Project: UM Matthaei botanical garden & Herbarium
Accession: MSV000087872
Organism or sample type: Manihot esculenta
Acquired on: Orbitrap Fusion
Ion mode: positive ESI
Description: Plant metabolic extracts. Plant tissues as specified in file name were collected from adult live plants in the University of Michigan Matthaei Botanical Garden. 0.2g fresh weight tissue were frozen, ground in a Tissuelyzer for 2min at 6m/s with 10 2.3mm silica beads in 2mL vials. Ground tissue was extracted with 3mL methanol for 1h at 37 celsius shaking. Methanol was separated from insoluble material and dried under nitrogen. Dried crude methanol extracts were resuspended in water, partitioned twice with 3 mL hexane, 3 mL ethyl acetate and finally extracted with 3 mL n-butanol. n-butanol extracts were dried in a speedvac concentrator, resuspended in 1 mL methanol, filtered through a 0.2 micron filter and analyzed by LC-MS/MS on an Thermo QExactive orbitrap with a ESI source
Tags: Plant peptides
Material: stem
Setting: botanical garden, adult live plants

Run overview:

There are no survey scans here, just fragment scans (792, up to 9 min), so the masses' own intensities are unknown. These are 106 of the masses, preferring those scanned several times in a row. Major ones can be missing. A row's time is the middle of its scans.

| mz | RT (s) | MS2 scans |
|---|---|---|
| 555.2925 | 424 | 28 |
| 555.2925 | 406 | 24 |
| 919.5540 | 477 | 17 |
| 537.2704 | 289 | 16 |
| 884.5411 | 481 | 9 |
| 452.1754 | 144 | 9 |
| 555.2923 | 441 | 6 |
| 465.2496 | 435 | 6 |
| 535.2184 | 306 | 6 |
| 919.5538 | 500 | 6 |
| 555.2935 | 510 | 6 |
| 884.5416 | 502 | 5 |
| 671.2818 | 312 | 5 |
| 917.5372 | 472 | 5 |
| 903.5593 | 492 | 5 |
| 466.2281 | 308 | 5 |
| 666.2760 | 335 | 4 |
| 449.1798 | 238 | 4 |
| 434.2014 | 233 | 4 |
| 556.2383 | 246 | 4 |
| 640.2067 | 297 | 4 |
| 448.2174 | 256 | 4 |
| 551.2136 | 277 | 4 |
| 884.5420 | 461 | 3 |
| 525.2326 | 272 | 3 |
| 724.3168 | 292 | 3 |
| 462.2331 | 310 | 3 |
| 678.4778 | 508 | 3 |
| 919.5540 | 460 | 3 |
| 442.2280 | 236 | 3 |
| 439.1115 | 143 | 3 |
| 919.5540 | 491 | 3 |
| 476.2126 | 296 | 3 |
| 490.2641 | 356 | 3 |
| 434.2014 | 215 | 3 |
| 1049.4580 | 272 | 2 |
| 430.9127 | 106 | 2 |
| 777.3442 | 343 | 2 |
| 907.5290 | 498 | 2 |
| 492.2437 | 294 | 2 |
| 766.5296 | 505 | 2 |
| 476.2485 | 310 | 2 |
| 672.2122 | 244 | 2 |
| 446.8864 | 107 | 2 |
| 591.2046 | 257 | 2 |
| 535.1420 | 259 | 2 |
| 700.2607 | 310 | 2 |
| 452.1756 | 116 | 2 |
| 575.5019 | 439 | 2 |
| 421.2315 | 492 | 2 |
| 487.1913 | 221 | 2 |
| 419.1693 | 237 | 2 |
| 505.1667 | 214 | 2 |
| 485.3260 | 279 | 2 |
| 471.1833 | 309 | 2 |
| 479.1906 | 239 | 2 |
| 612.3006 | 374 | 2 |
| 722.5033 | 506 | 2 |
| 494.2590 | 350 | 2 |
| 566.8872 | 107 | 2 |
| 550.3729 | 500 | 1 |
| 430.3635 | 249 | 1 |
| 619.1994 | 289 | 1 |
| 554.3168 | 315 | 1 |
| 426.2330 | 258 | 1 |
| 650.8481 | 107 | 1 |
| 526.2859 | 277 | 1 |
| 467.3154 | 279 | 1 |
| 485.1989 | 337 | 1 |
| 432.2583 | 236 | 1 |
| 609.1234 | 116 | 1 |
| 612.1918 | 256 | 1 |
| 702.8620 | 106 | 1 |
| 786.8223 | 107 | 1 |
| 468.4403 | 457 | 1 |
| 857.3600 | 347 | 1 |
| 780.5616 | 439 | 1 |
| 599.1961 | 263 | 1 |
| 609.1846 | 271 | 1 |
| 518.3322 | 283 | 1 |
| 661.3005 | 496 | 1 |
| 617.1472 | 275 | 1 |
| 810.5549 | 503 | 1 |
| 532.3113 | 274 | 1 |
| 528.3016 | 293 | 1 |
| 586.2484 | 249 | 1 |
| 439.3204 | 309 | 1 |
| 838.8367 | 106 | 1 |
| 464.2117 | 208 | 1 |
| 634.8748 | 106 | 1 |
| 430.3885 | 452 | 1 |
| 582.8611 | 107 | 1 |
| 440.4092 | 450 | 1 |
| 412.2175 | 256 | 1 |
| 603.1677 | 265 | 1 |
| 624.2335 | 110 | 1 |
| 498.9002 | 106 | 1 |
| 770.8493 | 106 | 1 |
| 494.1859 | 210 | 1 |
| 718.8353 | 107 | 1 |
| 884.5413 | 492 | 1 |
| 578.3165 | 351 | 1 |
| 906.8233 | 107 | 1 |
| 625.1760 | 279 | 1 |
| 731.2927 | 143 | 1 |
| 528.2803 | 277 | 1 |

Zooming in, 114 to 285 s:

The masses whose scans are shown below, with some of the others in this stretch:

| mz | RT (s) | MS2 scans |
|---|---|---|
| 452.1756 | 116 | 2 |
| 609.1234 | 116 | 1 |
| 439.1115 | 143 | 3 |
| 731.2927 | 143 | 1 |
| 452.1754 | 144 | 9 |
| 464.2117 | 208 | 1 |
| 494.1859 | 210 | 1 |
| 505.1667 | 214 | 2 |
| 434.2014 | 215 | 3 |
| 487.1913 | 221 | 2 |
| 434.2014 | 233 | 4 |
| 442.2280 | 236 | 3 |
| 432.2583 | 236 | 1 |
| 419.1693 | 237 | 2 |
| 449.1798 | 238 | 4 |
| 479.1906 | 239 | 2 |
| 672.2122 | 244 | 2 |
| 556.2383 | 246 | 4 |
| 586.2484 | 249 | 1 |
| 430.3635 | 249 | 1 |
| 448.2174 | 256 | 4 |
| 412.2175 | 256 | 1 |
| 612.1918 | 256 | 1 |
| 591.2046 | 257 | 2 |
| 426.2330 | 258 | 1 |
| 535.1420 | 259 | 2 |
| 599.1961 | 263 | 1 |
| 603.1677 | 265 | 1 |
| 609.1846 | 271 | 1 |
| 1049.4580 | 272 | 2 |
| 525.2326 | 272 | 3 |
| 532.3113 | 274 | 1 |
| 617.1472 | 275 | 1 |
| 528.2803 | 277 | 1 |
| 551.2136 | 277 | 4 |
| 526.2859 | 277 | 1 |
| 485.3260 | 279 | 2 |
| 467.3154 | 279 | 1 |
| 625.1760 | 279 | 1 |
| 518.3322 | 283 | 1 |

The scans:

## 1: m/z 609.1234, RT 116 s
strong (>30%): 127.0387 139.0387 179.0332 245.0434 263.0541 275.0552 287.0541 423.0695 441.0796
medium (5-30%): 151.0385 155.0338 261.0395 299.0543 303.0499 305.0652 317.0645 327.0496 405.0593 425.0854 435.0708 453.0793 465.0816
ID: The ion is C30H25O14+. (p = 0.99). Likely class: Flavonoids.
Assigned peaks:
- 127.0387 = C6H7O3+
- 139.0387 = C7H7O3+
- 151.0385 = C8H7O3+
- 155.0338 = C7H7O4+
- 179.0332 = C9H7O4+
- 261.0395 = C13H9O6+
- 263.0541 = C13H11O6+
- 275.0552 = C14H11O6+
- 287.0541 = C15H11O6+
- 299.0543 = C16H11O6+
- 303.0499 = C15H11O7+
- 305.0652 = C15H13O7+
- 317.0645 = C16H13O7+
- 327.0496 = C17H11O7+
- 405.0593 = C22H13O8+
- 423.0695 = C22H15O9+
- 425.0854 = C22H17O9+
- 435.0708 = C23H15O9+
- 465.0816 = C24H17O10+

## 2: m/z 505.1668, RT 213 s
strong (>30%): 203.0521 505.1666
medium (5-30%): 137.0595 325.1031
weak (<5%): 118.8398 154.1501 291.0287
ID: Tentatively Hovetrichoside A, COc1cc(C(CO)C(OC2OC(CO)C(O)C(O)C2O)c2ccc(O)c(OC)c2)ccc1O or a related isomer (C23H30O11, [M+Na]+). (p = 0.60). Likely class: Stilbenes.
Assigned peaks:
- 137.0595 = C8H9O2+
- 203.0521 = C6H12NaO6+
- 505.1666 = C23H30NaO11+ precursor

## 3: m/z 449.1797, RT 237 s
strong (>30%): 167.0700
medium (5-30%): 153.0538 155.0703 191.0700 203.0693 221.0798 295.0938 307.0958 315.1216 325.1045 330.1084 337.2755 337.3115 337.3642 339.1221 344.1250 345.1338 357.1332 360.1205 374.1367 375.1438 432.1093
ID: Tentative composition C23H29O9+. (p = 0.84).
Assigned peaks:
- 153.0538 = C8H9O3+
- 155.0703 = C8H11O3+
- 167.0700 = C9H11O3+
- 191.0700 = C11H11O3+
- 315.1216 = C18H19O5+
- 330.1084 = C18H18O6+•
- 339.1221 = C20H19O5+
- 344.1250 = C19H20O6+•
- 345.1338 = C19H21O6+
- 357.1332 = C20H21O6+ (loss of C3H8O3)
- 375.1438 = C20H23O7+ (loss of C3H6O2)

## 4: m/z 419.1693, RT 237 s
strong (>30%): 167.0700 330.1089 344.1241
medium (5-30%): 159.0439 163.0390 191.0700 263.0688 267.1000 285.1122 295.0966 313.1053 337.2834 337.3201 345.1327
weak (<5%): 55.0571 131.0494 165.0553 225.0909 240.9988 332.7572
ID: Tentatively syringaresinol, COc1cc(C2OCC3C(c4cc(OC)c(O)c(OC)c4)OCC23)cc(OC)c1O or a related isomer (C22H26O8, [M+H]+). (p = 0.60).
Candidates for C22H26O8 [M+H]+, with the chance of each:
- syringaresinol, COc1cc(C2OCC3C(c4cc(OC)c(O)c(OC)c4)OCC23)cc(OC)c1O: 39%
- other: 61%
Assigned peaks:
- 131.0494 = C9H7O+
- 159.0439 = C10H7O2+
- 163.0390 = C9H7O3+
- 165.0553 = C9H9O3+
- 167.0700 = C9H11O3+
- 191.0700 = C11H11O3+
- 225.0909 = C15H13O2+
- 240.9988 = C9H5O8+
- 285.1122 = C17H17O4+
- 330.1089 = C18H18O6+•
- 344.1241 = C19H20O6+•
- 345.1327 = C19H21O6+ (loss of C3H6O2)

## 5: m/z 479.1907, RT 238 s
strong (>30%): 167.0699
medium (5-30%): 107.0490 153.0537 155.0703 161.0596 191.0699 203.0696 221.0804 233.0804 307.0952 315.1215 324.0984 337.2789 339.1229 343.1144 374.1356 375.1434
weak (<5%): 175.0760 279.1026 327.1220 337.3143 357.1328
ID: The ion is C24H31O10+. (p = 0.92).
Assigned peaks:
- 107.0490 = C7H7O+
- 155.0703 = C8H11O3+
- 161.0596 = C10H9O2+
- 167.0699 = C9H11O3+
- 191.0699 = C11H11O3+
- 203.0696 = C12H11O3+
- 221.0804 = C12H13O4+
- 233.0804 = C13H13O4+
- 315.1215 = C18H19O5+
- 357.1328 = C20H21O6+
- 375.1434 = C20H23O7+

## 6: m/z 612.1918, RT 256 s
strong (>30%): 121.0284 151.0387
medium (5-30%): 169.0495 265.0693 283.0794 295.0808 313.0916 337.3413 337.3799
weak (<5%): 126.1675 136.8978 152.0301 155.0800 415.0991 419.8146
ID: Tentatively COc1cc2ccc1OC1OC(COC(=O)c3ccc(cc3)OC3OC(COC2=O)C(O)C(O)C3O)C(O)C(O)C1O or a related isomer (C27H30O15, [M+NH4]+). (p = 0.69).
Assigned peaks:
- 121.0284 = C7H5O2+
- 151.0387 = C8H7O3+
- 169.0495 = C8H9O4+
- 295.0808 = C14H15O7+
- 313.0916 = C14H17O8+

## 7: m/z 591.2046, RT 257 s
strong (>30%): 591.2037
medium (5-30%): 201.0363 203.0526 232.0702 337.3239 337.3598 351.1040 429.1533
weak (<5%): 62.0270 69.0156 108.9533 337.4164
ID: Tentative composition C27H36NaO13+. (p = 0.87).
Assigned peaks:
- 201.0363 = C6H10NaO6+
- 203.0526 = C6H12NaO6+
- 232.0702 = C11H13NaO4+•
- 351.1040 = C15H20NaO8+
- 429.1533 = C21H26NaO8+
- 591.2037 = C27H36NaO13+ precursor

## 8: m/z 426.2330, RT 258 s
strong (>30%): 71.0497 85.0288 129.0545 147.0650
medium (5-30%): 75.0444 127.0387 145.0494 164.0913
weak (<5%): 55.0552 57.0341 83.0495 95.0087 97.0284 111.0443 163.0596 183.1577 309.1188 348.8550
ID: C18H36NO10+; most likely C18H32O10 as [M+NH4]+. No structure assigned. (p = 0.99).
Candidates for C18H32O10 [M+NH4]+, with the chance of each:
- CCC=CCCOC1OC(COC2OC(C)C(O)C(O)C2O)C(O)C(O)C1O: 17%
- other: 83%
Assigned peaks:
- 71.0497 = C4H7O+
- 75.0444 = C3H7O2+
- 83.0495 = C5H7O+
- 85.0288 = C4H5O2+
- 111.0443 = C6H7O2+
- 127.0387 = C6H7O3+
- 129.0545 = C6H9O3+
- 145.0494 = C6H9O4+
- 147.0650 = C6H11O4+
- 164.0913 = C6H14NO4+

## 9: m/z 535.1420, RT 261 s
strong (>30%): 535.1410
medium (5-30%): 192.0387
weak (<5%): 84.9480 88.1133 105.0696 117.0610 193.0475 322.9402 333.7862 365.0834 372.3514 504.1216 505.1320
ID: C23H28NaO13+; most likely C23H28O13 as [M+Na]+. No structure assigned. (p = 0.79).
Candidates for C23H28O13 [M+Na]+, with the chance of each:
- COc1cc(C(=O)OCC2OC(Oc3cc(O)c(OC)c(OC)c3)C(O)C(O)C2O)cc(OC)c1O: 34%
- COc1cc(O)cc(OC)c1OC1OC(COC(=O)c2c(OC)cc(O)cc2OC)C(O)C(O)C1O: 7%
- COc1cc(C(=O)OCC2OC(Oc3c(OC)cc(O)cc3OC)C(O)C(O)C2O)cc(OC)c1O: 7%
- other: 52%
Assigned peaks:
- 105.0696 = C8H9+
- 192.0387 = C8H9NaO4+•
- 193.0475 = C8H10NaO4+
- 365.0834 = C15H18NaO9+
- 505.1320 = C22H26NaO12+ (loss of CH2O)
- 535.1410 = C23H28NaO13+ precursor

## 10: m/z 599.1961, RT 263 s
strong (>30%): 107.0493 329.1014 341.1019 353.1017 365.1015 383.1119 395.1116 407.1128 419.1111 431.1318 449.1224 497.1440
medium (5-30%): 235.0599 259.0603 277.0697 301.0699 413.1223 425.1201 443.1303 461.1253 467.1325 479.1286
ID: Likely Phloretin + C-Hex, C-Hex, O=C(CCc1ccc(O)cc1)c1c(O)c(C2OC(CO)C(O)C(O)C2O)c(O)c(C2OC(CO)C(O)C(O)C2O)c1O (C27H34O15, [M+H]+). (p = 0.75).
Candidates for C27H34O15 [M+H]+, with the chance of each:
- Phloretin + C-Hex, C-Hex, O=C(CCc1ccc(O)cc1)c1c(O)c(C2OC(CO)C(O)C(O)C2O)c(O)c(C2OC(CO)C(O)C(O)C2O)c1O: 75%
- O=C(CCc1cc(C2OC(CO)C(O)C(O)C2O)c(O)c(C2OC(CO)C(O)C(O)C2O)c1)c1c(O)cc(O)cc1O: 4%
- other: 21%
Assigned peaks:
- 107.0493 = C7H7O+ hydroxybenzyl
- 235.0599 = C12H11O5+
- 259.0603 = C14H11O5+
- 277.0697 = C14H13O6+
- 301.0699 = C16H13O6+
- 329.1014 = C18H17O6+
- 341.1019 = C19H17O6+
- 419.1111 = C24H19O7+
- 449.1224 = C25H21O8+
- 467.1325 = C25H23O9+
- 497.1440 = C26H25O10+

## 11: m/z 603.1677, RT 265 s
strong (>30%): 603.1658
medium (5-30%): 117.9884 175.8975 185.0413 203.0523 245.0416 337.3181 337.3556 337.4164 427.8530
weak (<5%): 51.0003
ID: Tentative composition C27H32NaO14+.

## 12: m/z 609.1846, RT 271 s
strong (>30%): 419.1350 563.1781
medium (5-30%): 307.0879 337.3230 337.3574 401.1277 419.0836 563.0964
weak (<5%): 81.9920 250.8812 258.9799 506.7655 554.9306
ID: Tentative composition C28H33O15+. A better scan would help confirm this. (p = 0.66).
Assigned peaks:
- 307.0879 = C8H19O12+
- 401.1277 = C14H25O13+
- 419.0836 = C16H19O13+
- 419.1350 = C21H23O9+
- 563.1781 = C27H31O13+ (loss of CH2O2)

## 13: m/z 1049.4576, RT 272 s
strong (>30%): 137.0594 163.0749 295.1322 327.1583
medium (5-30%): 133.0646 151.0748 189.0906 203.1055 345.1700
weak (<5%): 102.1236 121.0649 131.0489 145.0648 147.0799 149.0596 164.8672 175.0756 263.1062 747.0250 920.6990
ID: Tentative composition C52H73O22+. (p = 0.89).
Assigned peaks:
- 133.0646 = C9H9O+
- 137.0594 = C8H9O2+
- 145.0648 = C10H9O+
- 151.0748 = C9H11O2+
- 163.0749 = C10H11O2+
- 189.0906 = C12H13O2+
- 263.1062 = C18H15O2+
- 295.1322 = C19H19O3+
- 327.1583 = C20H23O4+
- 345.1700 = C20H25O5+

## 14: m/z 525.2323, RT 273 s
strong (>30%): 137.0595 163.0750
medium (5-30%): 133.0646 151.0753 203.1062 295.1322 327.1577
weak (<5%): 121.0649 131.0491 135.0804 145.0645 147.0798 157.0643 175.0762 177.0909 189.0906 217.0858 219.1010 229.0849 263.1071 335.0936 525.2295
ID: Tentatively Secoisolariciresinol monoglucoside, COc1cc(CC(CO)C(COC2OC(CO)C(O)C(O)C2O)Cc2ccc(O)c(OC)c2)ccc1O or a related isomer (C26H36O11, [M+H]+). (p = 0.51).
Candidates for C26H36O11 [M+H]+, with the chance of each:
- Secoisolariciresinol monoglucoside, COc1cc(CC(CO)C(COC2OC(CO)C(O)C(O)C2O)Cc2ccc(O)c(OC)c2)ccc1O: 27%
- other: 73%
Assigned peaks:
- 133.0646 = C9H9O+
- 137.0595 = C8H9O2+
- 151.0753 = C9H11O2+
- 163.0750 = C10H11O2+
- 189.0906 = C12H13O2+
- 203.1062 = C13H15O2+
- 327.1577 = C20H23O4+
- 525.2295 = C26H37O11+ precursor

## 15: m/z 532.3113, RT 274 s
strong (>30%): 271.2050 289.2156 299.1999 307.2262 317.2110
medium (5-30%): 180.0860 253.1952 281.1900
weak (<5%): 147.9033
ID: C26H46NO10+; most likely C26H42O10 as [M+NH4]+. No structure assigned. (p = 0.98).
Assigned peaks:
- 180.0860 = C6H14NO5+
- 253.1952 = C19H25+
- 271.2050 = C19H27O+
- 281.1900 = C20H25O+
- 289.2156 = C19H29O2+
- 307.2262 = C19H31O3+

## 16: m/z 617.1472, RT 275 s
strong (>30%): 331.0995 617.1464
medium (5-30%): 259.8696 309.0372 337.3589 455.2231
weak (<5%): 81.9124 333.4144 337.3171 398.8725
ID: The ion is C27H30NaO15+.

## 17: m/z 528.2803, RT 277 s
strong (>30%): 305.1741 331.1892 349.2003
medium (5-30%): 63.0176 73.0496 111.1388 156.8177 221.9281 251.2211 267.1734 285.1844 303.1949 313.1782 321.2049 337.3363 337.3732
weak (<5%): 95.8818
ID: C26H42NO10+; most likely C26H38O10 as [M+NH4]+. No structure assigned. (p = 0.90).
Candidates for C26H38O10 [M+NH4]+, with the chance of each:
- C=C1C(=O)C23CC1CC(O)C2C1(C)CCCC(C)(C(=O)OC2OC(CO)C(O)C(O)C2O)C1C(O)C3: 16%
- C=C1C(=O)C23CC1CCC2(O)C1(C)CCCC(C)(C(=O)OC2OC(CO)C(O)C(O)C2O)C1C(O)C3: 8%
- other: 76%
Assigned peaks:
- 267.1734 = C19H23O+
- 285.1844 = C19H25O2+
- 303.1949 = C19H27O3+
- 305.1741 = C18H25O4+
- 321.2049 = C19H29O4+
- 331.1892 = C20H27O4+
- 349.2003 = C20H29O5+

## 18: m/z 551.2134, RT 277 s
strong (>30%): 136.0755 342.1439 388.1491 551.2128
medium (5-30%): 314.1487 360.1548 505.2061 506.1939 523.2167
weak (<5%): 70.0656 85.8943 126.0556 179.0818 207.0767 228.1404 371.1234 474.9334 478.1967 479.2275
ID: The ion is C27H35O12+. A better scan would help confirm this.

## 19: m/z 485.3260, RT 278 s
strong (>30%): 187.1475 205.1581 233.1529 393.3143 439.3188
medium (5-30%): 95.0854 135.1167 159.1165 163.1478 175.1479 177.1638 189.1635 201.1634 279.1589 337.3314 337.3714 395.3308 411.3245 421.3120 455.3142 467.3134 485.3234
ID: C30H45O5+; most likely C30H44O5 as [M+H]+. No structure assigned. (p = 0.85).
Assigned peaks:
- 95.0854 = C7H11+
- 135.1167 = C10H15+
- 159.1165 = C12H15+
- 163.1478 = C12H19+
- 175.1479 = C13H19+
- 177.1638 = C13H21+
- 187.1475 = C14H19+
- 189.1635 = C14H21+
- 201.1634 = C15H21+
- 205.1581 = C14H21O+
- 233.1529 = C15H21O2+
- 279.1589 = C16H23O4+
- 393.3143 = C28H41O+ (loss of C2H4O4)
- 395.3308 = C28H43O+ (loss of C2H2O4)
- 411.3245 = C28H43O2+ (loss of C2H2O3)
- 421.3120 = C29H41O2+ (loss of CH2O2 + H2O)
- 439.3188 = C29H43O3+ (loss of CH2O2)
- 455.3142 = C29H43O4+ (loss of CH2O)
- 485.3234 = C30H45O5+ precursor

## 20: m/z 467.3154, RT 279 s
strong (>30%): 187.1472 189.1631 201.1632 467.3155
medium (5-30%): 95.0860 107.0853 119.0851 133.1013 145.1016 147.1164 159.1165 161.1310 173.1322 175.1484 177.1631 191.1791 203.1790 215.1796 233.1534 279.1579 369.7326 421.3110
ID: Comes out with scan 19, and the two masses fit one molecule, C30H44O5, as [M+H]+ there and [M+H-H2O]+ here. That would make the ion C30H43O4+.
Assigned peaks:
- 95.0860 = C7H11+
- 107.0853 = C8H11+
- 119.0851 = C9H11+
- 133.1013 = C10H13+
- 145.1016 = C11H13+
- 147.1164 = C11H15+
- 159.1165 = C12H15+
- 173.1322 = C13H17+
- 175.1484 = C13H19+
- 177.1631 = C13H21+
- 189.1631 = C14H21+
- 191.1791 = C14H23+
- 201.1632 = C15H21+
- 203.1790 = C15H23+
- 215.1796 = C16H23+
- 233.1534 = C15H21O2+
- 279.1579 = C16H23O4+
- 421.3110 = C29H41O2+ (loss of CH2O2)
- 467.3155 = C30H43O4+ precursor

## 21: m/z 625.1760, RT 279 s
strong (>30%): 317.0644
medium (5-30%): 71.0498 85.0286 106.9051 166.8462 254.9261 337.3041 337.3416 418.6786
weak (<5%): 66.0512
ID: The ion is C28H33O16+. A better scan would help confirm this. (p = 0.98).
Assigned peaks:
- 71.0498 = C4H7O+
- 85.0286 = C4H5O2+
- 317.0644 = C16H13O7+

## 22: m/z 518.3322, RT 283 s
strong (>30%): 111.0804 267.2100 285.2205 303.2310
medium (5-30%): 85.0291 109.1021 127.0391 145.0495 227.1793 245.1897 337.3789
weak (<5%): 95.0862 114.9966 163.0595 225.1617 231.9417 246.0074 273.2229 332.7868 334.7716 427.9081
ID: C26H48NO9+; most likely C26H44O9 as [M+NH4]+. No structure assigned. Some main peaks are unassigned, so the spectrum may be mixed.

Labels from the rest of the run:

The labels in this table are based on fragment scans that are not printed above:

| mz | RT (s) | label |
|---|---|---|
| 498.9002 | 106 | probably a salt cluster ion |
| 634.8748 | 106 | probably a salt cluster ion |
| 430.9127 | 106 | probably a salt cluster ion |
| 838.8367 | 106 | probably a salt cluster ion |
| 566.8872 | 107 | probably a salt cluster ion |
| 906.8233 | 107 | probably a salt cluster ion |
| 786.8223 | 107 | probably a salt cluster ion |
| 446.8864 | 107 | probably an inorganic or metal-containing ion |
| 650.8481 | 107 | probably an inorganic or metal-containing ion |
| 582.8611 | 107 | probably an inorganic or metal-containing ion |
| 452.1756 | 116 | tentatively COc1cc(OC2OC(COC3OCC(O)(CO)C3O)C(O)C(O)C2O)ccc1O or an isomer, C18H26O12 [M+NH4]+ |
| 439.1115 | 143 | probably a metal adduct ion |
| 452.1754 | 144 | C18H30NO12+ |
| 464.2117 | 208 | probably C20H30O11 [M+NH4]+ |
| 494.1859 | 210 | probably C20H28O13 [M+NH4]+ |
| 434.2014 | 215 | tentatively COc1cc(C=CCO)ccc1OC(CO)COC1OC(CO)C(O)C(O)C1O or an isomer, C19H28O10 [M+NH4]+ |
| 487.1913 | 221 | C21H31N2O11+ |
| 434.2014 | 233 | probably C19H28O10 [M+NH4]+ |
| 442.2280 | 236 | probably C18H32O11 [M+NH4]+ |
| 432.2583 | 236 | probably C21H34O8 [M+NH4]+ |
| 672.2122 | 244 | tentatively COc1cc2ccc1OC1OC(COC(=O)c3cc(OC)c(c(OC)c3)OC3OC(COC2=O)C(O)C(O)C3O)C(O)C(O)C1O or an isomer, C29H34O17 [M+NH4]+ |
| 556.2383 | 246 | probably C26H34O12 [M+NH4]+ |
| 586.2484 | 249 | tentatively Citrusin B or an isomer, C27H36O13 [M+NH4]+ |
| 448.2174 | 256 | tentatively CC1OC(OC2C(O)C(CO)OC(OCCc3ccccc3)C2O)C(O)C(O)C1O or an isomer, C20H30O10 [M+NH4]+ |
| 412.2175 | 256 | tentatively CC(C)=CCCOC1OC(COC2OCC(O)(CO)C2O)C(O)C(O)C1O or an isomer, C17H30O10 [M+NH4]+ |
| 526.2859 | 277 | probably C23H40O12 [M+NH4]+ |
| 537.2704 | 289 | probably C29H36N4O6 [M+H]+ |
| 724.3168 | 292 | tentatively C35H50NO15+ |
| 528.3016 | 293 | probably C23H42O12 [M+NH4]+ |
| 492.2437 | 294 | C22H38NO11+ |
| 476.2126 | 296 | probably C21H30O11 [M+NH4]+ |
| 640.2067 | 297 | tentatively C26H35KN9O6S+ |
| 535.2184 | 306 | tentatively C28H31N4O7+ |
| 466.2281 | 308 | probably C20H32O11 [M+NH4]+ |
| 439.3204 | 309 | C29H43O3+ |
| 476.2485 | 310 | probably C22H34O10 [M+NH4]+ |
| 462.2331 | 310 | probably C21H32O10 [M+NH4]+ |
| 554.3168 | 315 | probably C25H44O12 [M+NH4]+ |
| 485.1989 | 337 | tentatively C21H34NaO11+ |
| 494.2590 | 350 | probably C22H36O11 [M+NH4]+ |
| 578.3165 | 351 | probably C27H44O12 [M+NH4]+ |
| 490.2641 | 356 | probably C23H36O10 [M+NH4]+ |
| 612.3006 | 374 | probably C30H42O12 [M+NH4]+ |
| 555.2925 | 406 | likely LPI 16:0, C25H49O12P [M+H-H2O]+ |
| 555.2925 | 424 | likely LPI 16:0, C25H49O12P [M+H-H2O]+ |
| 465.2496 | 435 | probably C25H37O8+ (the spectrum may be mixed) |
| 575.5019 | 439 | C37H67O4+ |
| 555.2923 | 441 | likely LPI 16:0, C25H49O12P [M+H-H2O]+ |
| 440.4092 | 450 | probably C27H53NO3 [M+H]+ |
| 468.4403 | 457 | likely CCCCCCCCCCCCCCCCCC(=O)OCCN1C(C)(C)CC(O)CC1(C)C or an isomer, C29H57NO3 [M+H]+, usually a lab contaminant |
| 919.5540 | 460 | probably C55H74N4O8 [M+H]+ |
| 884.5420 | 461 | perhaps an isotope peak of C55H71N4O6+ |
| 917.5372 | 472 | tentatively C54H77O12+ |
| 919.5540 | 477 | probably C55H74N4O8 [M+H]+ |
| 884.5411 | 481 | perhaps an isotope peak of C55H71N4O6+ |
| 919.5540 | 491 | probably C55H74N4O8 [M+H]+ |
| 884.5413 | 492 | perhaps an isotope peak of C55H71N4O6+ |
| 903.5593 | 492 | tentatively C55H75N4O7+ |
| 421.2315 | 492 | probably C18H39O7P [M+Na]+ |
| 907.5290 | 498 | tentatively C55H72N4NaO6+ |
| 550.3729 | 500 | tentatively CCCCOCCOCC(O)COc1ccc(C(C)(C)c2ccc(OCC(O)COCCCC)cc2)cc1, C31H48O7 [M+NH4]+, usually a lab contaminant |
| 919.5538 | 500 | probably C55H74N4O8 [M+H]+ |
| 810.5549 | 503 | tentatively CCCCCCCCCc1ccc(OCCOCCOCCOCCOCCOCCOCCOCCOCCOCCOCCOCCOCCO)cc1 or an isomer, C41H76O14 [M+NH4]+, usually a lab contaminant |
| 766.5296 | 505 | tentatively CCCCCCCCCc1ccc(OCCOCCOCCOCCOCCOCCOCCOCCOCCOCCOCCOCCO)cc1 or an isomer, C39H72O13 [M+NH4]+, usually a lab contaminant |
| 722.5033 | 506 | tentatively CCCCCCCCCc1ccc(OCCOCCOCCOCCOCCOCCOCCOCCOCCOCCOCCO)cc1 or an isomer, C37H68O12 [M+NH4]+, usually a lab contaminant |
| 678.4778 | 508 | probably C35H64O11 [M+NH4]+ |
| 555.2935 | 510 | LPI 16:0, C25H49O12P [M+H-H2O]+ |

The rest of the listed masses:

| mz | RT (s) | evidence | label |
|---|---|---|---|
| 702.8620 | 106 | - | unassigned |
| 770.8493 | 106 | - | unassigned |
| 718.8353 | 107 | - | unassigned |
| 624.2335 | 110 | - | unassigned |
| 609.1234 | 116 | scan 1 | C30H25O14+ |
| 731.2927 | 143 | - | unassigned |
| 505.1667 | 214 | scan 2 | tentatively Hovetrichoside A or an isomer, C23H30O11 [M+Na]+ |
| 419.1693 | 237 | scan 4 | tentatively syringaresinol or an isomer, C22H26O8 [M+H]+ |
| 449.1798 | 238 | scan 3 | tentatively C23H29O9+ |
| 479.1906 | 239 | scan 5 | C24H31O10+ |
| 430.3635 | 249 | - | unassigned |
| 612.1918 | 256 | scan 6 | tentatively COc1cc2ccc1OC1OC(COC(=O)c3ccc(cc3)OC3OC(COC2=O)C(O)C(O)C3O)C(O)C(O)C1O or an isomer, C27H30O15 [M+NH4]+ |
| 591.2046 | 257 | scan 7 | tentatively C27H36NaO13+ |
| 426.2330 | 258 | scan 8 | probably C18H32O10 [M+NH4]+ |
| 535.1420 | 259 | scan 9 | probably C23H28O13 [M+Na]+ |
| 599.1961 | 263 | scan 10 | likely Phloretin + C-Hex, C-Hex, C27H34O15 [M+H]+ |
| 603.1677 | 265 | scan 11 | tentatively C27H32NaO14+ |
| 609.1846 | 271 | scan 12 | tentatively C28H33O15+ |
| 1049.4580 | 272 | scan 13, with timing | probably [2M+H]+ of the molecule that gives 525.2326 (tentatively Secoisolariciresinol monoglucoside or an isomer) |
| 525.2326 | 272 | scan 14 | tentatively Secoisolariciresinol monoglucoside or an isomer, C26H36O11 [M+H]+ |
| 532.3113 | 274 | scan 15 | probably C26H42O10 [M+NH4]+ |
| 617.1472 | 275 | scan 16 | probably C27H30NaO15+ |
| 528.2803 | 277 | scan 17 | probably C26H38O10 [M+NH4]+ |
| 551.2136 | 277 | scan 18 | probably C27H35O12+ |
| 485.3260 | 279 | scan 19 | probably C30H44O5 [M+H]+ |
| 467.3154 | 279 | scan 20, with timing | probably [M+H-H2O]+ of the molecule that gives 485.3260 (C30H44O5) |
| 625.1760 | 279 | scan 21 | probably C28H33O16+ |
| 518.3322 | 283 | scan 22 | probably C26H44O9 [M+NH4]+ (the spectrum may be mixed) |
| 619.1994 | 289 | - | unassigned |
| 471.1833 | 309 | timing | probably [M+Na]+ of the molecule that gives 466.2281 (C20H32O11) |
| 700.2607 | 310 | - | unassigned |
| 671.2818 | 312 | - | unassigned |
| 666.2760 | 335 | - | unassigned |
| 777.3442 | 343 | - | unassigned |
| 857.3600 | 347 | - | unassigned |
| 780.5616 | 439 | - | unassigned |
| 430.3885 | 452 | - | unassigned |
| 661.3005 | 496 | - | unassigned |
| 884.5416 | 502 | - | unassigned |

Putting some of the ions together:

- At 272 s, 2 masses probably come from one molecule, tentatively Secoisolariciresinol monoglucoside or an isomer (C26H36O11): 525.2326 [M+H]+ and 1049.4580 [2M+H]+.
- At 279 s, 2 masses probably come from one molecule, C30H44O5: 485.3260 [M+H]+ and 467.3154 [M+H-H2O]+.
- At 308 s, 2 masses probably come from one molecule, C20H32O11: 466.2281 [M+NH4]+ and 471.1833 [M+Na]+.